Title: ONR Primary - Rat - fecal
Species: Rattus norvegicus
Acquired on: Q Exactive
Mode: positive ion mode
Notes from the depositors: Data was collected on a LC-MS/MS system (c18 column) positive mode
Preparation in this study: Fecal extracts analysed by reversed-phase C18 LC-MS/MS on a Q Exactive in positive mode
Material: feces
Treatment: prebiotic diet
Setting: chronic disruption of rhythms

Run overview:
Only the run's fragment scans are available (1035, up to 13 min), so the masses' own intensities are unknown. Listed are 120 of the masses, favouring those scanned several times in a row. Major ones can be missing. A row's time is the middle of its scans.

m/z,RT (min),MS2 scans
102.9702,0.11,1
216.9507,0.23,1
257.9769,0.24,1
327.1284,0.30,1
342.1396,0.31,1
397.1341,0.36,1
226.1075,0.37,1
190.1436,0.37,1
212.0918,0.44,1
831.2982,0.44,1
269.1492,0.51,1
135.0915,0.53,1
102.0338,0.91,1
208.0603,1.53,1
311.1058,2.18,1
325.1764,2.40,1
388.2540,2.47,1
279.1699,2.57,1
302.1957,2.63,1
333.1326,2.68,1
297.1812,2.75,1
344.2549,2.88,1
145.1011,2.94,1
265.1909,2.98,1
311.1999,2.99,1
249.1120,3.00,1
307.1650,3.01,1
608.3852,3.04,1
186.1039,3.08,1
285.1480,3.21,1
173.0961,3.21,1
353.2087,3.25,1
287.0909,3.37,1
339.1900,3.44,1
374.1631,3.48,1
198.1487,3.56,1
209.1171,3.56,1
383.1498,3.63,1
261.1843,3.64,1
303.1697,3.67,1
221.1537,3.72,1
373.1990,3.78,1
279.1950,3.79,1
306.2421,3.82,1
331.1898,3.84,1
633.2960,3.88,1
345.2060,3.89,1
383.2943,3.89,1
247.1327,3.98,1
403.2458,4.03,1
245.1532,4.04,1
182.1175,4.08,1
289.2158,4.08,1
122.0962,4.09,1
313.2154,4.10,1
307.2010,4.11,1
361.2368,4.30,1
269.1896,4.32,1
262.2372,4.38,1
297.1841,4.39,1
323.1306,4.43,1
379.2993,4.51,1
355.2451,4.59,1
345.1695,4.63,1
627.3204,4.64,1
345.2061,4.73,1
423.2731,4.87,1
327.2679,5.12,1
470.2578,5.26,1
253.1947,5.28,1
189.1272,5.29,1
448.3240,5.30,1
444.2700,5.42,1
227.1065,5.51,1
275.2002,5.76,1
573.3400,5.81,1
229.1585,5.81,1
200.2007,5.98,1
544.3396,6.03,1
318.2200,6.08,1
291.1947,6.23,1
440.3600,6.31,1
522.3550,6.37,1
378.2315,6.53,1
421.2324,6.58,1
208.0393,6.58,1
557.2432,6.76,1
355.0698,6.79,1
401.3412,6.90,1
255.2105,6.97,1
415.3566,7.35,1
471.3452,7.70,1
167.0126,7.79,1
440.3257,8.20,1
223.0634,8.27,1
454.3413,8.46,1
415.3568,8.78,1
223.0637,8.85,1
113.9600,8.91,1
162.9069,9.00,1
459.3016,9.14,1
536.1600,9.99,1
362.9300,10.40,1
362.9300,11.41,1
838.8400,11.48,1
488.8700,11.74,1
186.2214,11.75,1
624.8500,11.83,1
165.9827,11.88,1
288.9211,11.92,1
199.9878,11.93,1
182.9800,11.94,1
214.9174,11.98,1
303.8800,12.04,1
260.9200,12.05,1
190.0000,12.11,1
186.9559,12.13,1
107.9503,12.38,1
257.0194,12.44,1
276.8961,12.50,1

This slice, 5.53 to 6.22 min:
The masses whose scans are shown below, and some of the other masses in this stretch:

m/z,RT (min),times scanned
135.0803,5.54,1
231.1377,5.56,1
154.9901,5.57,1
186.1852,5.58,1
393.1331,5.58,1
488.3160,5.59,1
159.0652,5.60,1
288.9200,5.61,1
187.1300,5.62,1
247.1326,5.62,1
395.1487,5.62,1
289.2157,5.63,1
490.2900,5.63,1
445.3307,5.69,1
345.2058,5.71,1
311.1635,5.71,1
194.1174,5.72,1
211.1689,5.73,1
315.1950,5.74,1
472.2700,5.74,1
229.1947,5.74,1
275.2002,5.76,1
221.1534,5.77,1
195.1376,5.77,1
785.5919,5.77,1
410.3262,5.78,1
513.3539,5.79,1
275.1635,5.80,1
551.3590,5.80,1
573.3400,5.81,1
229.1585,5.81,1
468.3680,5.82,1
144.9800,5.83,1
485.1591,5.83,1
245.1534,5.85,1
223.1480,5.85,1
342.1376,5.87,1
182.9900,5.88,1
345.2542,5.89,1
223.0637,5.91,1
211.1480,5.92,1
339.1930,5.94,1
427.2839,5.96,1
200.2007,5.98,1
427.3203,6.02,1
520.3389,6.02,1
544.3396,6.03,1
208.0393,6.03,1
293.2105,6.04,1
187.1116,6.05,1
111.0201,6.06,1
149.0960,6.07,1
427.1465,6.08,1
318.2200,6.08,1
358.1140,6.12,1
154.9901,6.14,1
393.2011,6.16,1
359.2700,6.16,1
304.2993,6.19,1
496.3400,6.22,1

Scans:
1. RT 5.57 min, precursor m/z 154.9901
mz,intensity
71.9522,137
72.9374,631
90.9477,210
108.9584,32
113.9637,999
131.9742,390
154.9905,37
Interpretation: Reads as inorganic or metal-containing ion.

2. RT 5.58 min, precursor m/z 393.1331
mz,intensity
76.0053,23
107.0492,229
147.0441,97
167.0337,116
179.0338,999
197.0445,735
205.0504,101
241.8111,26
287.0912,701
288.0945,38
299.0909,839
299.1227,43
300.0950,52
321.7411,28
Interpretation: Ion C23H21O6+, likely [M+H]+ of C23H20O6; structure open. Class: Diarylheptanoids.
Peaks: 299.0909 C17H15O5+ (loss of C6H6O); 287.0912 C16H15O5+; 205.0504 C11H9O4+; 197.0445 C9H9O5+; 179.0338 C9H7O4+; 167.0337 C8H7O4+; 147.0441 C9H7O2+; 107.0492 C7H7O+
Possible structures for C23H20O6 [M+H]+ (probability): COc1cc(O)c(Cc2ccccc2O)c(O)c1C(=O)C=Cc1ccc(O)cc1, p=17%; methylphelligrin A, COc1cc2c(c(O)c1Cc1ccccc1O)C(=O)CC(c1ccc(O)cc1)O2, p=14%; Methylphelligrin B, COc1cc(O)c2c(c1Cc1ccccc1O)OC(c1ccc(O)cc1)CC2=O, p=11%; COc1cc(O)c(Cc2ccccc2O)c2c1C(=O)CC(c1ccc(O)cc1)O2 (in silico), p=10%; not listed, p=48%

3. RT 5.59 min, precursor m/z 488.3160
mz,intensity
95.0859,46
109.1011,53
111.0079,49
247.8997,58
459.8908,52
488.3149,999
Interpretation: Composition C27H47NNaO3S+; not identified further. Class: Steroids and steroid derivatives. This ion alone may not settle the call.
Peaks: 488.3149 C27H47NNaO3S+ precursor; 111.0079 C5H3O3+; 109.1011 C8H13+; 95.0859 C7H11+

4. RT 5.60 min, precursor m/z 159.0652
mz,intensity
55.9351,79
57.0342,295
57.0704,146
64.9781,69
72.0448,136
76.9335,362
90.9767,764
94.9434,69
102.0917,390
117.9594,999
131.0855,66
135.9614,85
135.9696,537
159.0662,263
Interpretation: Reads as inorganic or metal-containing ion. A better scan would help confirm this.

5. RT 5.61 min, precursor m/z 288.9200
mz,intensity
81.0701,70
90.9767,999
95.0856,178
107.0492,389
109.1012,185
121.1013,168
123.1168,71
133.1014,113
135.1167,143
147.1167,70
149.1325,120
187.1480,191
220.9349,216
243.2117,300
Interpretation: Small ions: 81.0701 C6H9+. Formula: undetermined. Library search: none.

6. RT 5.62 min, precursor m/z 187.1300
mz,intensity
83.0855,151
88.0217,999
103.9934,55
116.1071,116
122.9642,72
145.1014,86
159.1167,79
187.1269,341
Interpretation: Small ions: 116.1071 C6H14NO+. Formula: undetermined. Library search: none.

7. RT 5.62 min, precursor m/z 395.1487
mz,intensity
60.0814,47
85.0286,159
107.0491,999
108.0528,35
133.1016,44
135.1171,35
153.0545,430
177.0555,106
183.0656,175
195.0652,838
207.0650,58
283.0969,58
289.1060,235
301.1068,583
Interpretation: Tentatively COc1cc(O)c(Cc2ccccc2O)c(O)c1C(=O)CCc1ccc(O)cc1 (C23H22O6, [M+H]+). Class: Diarylheptanoids.
Peaks: 301.1068 C17H17O5+ (loss of C6H6O); 289.1060 C16H17O5+; 283.0969 C17H15O4+; 207.0650 C11H11O4+; 195.0652 C10H11O4+; 183.0656 C9H11O4+; 177.0555 C10H9O3+; 153.0545 C8H9O3+; 133.1016 C10H13+; 107.0491 C7H7O+; 85.0286 C4H5O2+
Possible structures for C23H22O6 [M+H]+ (probability): COc1cc(O)c(Cc2ccccc2O)c(O)c1C(=O)CCc1ccc(O)cc1, p=58%; not listed, p=42%

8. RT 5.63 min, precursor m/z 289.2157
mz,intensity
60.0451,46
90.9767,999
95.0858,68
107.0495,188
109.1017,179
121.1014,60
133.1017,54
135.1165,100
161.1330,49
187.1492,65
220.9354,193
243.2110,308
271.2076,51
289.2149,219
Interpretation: Tentative composition C19H29O2+. A better scan would help confirm this. Some main peaks are unassigned, so the spectrum may be mixed.

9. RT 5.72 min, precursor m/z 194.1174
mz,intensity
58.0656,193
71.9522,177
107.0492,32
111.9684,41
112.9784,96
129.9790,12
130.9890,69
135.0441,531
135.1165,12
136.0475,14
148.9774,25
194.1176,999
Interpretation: Ion C11H16NO2+, likely [M]+ of C11H16NO2; structure open.
Peaks: 194.1176 C11H16NO2+ precursor; 135.0441 C8H7O2+ (loss of C3H9N); 107.0492 C7H7O+ (loss of C4H9NO); 58.0656 C3H8N+
Possible structures for C11H16NO2 [M]+ (probability): (4-carboxyphenyl)methyl-trimethylazanium, C[N+](C)(C)Cc1ccc(C(=O)O)cc1, p=48%; (3-carboxyphenyl)methyl-trimethylazanium, C[N+](C)(C)Cc1cccc(C(=O)O)c1, p=3%; not listed, p=49%

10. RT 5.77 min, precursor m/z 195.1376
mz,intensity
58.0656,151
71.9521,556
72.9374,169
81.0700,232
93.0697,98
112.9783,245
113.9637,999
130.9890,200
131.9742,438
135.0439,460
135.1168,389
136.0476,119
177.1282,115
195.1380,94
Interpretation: Ion C12H19O2+, likely [M+H]+ of C12H18O2; structure open. Some main peaks are unassigned, so the spectrum may be mixed.

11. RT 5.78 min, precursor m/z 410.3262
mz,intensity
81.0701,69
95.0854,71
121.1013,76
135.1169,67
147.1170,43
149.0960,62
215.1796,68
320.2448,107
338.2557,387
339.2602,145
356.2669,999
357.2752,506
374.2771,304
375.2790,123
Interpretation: Composition C24H44NO4+; not identified further. Some main peaks are unassigned, so the spectrum may be mixed.

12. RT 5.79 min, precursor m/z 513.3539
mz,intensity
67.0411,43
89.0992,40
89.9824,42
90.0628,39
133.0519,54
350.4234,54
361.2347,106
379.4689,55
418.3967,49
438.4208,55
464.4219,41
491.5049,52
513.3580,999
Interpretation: Composition C30H50NaO5+; not identified further. A better scan would help confirm this.

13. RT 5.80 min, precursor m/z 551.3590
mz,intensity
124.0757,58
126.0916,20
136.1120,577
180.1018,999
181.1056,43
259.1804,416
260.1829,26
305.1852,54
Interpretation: Small ions: 136.1120 C9H14N+, 124.0757 C7H10NO+. Tentative formulas, best first: C32H47N4O4+ 0.14. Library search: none.

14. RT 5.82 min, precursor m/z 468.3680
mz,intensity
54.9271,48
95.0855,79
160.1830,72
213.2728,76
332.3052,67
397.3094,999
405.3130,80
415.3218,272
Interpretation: [M+NH4]+ of C27H46O5; probably trihydroxycholestanoic acid, CC(CCCC(C)C1CCC2C3C(O)CC4CC(O)CCC4(C)C3CC(O)C12C)C(=O)O or a near isomer. Class: Steroids and steroid derivatives.
Peaks: 415.3218 C27H43O3+ (loss of 2 H2O + NH3); 397.3094 C27H41O2+; 95.0855 C7H11+
Possible structures for C27H46O5 [M+NH4]+ (probability): trihydroxycholestanoic acid, CC(CCCC(C)C1CCC2C3C(O)CC4CC(O)CCC4(C)C3CC(O)C12C)C(=O)O, p=43%; CCC1C(O)C2C(CC(O)C3(C)C(C(C)CC(C)C(=O)O)CCC23)C2(C)CCC(O)CC12, p=9%; 3alpha,7alpha,24-trihydroxy-5beta-cholestan-26-oic acid, CC(CCC(O)C(C)C(=O)O)C1CCC2C3C(O)CC4CC(O)CCC4(C)C3CCC12C, p=6%; 1beta,3alpha,7alpha-trihydroxy-5beta-cholestan-26-oic acid, CC(CCCC(C)C1CCC2C3C(O)CC4CC(O)CC(O)C4(C)C3CCC12C)C(=O)O, p=5%; CCCC1C(O)C2C(CC(O)C3(C)C(C(C)CCC(=O)O)CCC23)C2(C)CCC(O)CC12, p=5%; not listed, p=32%

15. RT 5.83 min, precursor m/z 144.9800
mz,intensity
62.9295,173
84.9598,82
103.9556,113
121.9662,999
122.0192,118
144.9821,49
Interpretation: Reads as inorganic or metal-containing ion.

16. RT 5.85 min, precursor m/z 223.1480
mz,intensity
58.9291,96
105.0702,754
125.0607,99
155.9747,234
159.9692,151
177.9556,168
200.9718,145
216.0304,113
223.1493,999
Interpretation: Composition C17H19+; not identified further. A better scan would help confirm this.

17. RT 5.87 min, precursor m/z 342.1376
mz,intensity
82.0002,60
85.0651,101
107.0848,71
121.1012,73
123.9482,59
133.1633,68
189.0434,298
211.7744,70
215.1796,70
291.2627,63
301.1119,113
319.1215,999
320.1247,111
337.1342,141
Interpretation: Small ions: 121.1012 C9H13+, 107.0848 C8H11+, 85.0651 C5H9O+. Formula: undetermined. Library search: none.

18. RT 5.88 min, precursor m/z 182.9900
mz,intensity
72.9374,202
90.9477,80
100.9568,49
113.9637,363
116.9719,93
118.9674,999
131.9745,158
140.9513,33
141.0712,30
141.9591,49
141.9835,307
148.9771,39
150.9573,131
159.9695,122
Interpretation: Reads as inorganic or metal-containing ion.

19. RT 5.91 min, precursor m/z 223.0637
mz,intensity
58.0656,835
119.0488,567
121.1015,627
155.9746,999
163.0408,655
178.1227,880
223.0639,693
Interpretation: Reads as inorganic or metal-containing ion. A better scan would help confirm this.

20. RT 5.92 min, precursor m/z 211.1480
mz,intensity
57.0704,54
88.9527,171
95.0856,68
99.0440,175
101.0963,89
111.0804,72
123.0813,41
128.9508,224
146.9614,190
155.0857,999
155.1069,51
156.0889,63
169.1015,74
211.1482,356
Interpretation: Composition C16H19+; not identified further. A better scan would help confirm this.
Peaks: 211.1482 C16H19+ precursor; 169.1015 C13H13+ (loss of C3H6); 155.0857 C12H11+ (loss of C4H8); 95.0856 C7H11+; 57.0704 C4H9+

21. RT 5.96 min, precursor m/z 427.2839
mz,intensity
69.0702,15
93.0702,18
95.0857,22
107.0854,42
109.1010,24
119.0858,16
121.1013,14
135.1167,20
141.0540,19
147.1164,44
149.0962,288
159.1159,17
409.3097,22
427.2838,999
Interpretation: Tentative composition C27H39O4+.
Peaks: 427.2838 C27H39O4+ precursor; 149.0962 C10H13O+; 147.1164 C11H15+; 141.0540 C7H9O3+; 135.1167 C10H15+; 121.1013 C9H13+; 119.0858 C9H11+; 109.1010 C8H13+; 107.0854 C8H11+; 95.0857 C7H11+; 93.0702 C7H9+; 69.0702 C5H9+

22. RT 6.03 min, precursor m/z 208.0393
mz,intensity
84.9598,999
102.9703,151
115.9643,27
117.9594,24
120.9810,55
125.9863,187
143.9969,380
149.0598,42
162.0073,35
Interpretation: Likely calcium adduct ion: CaC7H10N3O2+.

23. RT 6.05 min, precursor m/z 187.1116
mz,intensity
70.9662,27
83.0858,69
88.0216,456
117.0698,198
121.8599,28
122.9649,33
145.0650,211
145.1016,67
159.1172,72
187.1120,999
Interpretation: Composition C13H15O+; not identified further.
Peaks: 187.1120 C13H15O+ precursor; 159.1172 C12H15+ (loss of CO); 145.1016 C11H13+ (loss of C2H2O); 145.0650 C10H9O+ (loss of C3H6); 117.0698 C9H9+ (loss of C4H6O); 83.0858 C6H11+

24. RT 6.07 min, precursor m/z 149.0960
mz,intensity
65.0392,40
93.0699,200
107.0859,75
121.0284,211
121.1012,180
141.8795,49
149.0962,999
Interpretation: Composition C10H13O+; not identified further. A better scan would help confirm this.
Peaks: 149.0962 C10H13O+ precursor; 121.1012 C9H13+ (loss of CO); 107.0859 C8H11+ (loss of C2H2O); 93.0699 C7H9+ (loss of C3H4O); 65.0392 C5H5+ (loss of C5H8O)
Possible structures for C10H14O2 [M+H-H2O]+ (probability): Perillic acid, C=C(C)C1CC=C(C(=O)O)CC1, p=42%; not listed, p=58%

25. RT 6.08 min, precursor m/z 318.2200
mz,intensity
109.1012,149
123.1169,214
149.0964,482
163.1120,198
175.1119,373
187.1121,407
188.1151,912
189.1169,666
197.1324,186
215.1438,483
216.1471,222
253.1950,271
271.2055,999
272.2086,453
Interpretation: Small ions: 123.1169 C9H15+, 109.1012 C8H13+. Formula: undetermined. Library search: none.

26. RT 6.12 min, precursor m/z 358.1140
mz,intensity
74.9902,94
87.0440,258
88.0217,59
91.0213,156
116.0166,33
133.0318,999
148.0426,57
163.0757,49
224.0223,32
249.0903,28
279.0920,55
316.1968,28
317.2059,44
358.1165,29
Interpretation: Small ions: 87.0440 C4H7O2+. Tentative formulas, best first: C16H24NO4S2+ 0.36. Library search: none.

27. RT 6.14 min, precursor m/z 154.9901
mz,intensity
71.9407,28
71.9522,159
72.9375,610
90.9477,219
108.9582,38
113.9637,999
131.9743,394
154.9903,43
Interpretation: Reads as inorganic or metal-containing ion.

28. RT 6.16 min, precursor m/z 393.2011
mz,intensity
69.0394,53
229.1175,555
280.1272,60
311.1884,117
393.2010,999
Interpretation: Tentative composition C20H29N2O6+. A better scan would help confirm this.
Peaks: 393.2010 C20H29N2O6+ precursor; 229.1175 C10H17N2O4+

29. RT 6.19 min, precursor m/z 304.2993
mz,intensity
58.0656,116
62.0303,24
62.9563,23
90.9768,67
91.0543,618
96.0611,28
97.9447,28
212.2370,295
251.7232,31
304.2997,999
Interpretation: [M]+ of C21H38N; probably Benzododecinium, CCCCCCCCCCCC[N+](C)(C)Cc1ccccc1 or a near isomer. Class: Benzene and substituted derivatives.
Peaks: 304.2997 C21H38N+ precursor; 212.2370 C14H30N+ (loss of C7H8); 91.0543 C7H7+; 58.0656 C3H8N+

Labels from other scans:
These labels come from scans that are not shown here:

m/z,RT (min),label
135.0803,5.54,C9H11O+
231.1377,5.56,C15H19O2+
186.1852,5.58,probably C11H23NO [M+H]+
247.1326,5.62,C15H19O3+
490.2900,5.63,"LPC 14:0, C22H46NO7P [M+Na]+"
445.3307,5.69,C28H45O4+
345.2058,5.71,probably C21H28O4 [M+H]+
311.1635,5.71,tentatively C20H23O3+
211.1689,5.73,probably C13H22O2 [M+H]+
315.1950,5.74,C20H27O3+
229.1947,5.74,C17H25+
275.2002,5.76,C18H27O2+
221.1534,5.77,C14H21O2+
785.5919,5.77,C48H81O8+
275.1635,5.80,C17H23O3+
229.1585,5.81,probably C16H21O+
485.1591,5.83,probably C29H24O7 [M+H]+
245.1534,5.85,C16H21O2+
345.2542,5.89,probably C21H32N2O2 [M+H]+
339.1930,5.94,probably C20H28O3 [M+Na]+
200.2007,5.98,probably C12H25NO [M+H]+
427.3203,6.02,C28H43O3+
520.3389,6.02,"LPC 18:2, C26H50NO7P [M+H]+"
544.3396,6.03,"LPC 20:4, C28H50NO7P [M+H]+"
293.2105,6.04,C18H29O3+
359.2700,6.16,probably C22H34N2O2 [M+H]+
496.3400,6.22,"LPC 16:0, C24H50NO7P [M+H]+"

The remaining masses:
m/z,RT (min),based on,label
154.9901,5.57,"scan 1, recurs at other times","probably an inorganic or metal-containing ion (perhaps background, or a peak's tail)"
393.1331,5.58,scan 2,probably C23H20O6 [M+H]+
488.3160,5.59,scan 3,probably C27H47NNaO3S+
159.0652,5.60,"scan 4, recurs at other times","probably an inorganic or metal-containing ion (perhaps background, or a peak's tail)"
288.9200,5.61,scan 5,unknown
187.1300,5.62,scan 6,unknown
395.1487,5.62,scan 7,"tentatively COc1cc(O)c(Cc2ccccc2O)c(O)c1C(=O)CCc1ccc(O)cc1, C23H22O6 [M+H]+"
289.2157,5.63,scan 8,tentatively C19H29O2+ (the spectrum may be mixed)
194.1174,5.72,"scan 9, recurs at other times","probably C11H16NO2 [M]+ (perhaps background, or a peak's tail)"
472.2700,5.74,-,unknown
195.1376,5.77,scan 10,probably C12H18O2 [M+H]+ (the spectrum may be mixed)
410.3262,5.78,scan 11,probably C24H44NO4+ (the spectrum may be mixed)
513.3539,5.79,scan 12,probably C30H50NaO5+
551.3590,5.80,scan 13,unknown
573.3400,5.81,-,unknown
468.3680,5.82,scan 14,"likely trihydroxycholestanoic acid or an isomer, C27H46O5 [M+NH4]+"
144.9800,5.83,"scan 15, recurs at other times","probably an inorganic or metal-containing ion (perhaps background, or a peak's tail)"
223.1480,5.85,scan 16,probably C17H19+
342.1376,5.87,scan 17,unknown
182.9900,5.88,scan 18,probably an inorganic or metal-containing ion
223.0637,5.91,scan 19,probably an inorganic or metal-containing ion
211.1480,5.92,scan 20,probably C16H19+
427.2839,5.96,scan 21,tentatively C27H39O4+
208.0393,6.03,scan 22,probably a calcium adduct ion
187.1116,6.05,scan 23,C13H15O+
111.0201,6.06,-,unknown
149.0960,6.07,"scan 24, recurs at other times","probably C10H13O+ (perhaps background, or a peak's tail)"
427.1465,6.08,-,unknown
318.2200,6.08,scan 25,unknown
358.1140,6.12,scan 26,unknown
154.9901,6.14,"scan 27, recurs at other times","probably an inorganic or metal-containing ion (perhaps background, or a peak's tail)"
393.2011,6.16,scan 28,tentatively C20H29N2O6+
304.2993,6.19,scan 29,"likely Benzododecinium or an isomer, C21H38N [M]+, usually a lab contaminant"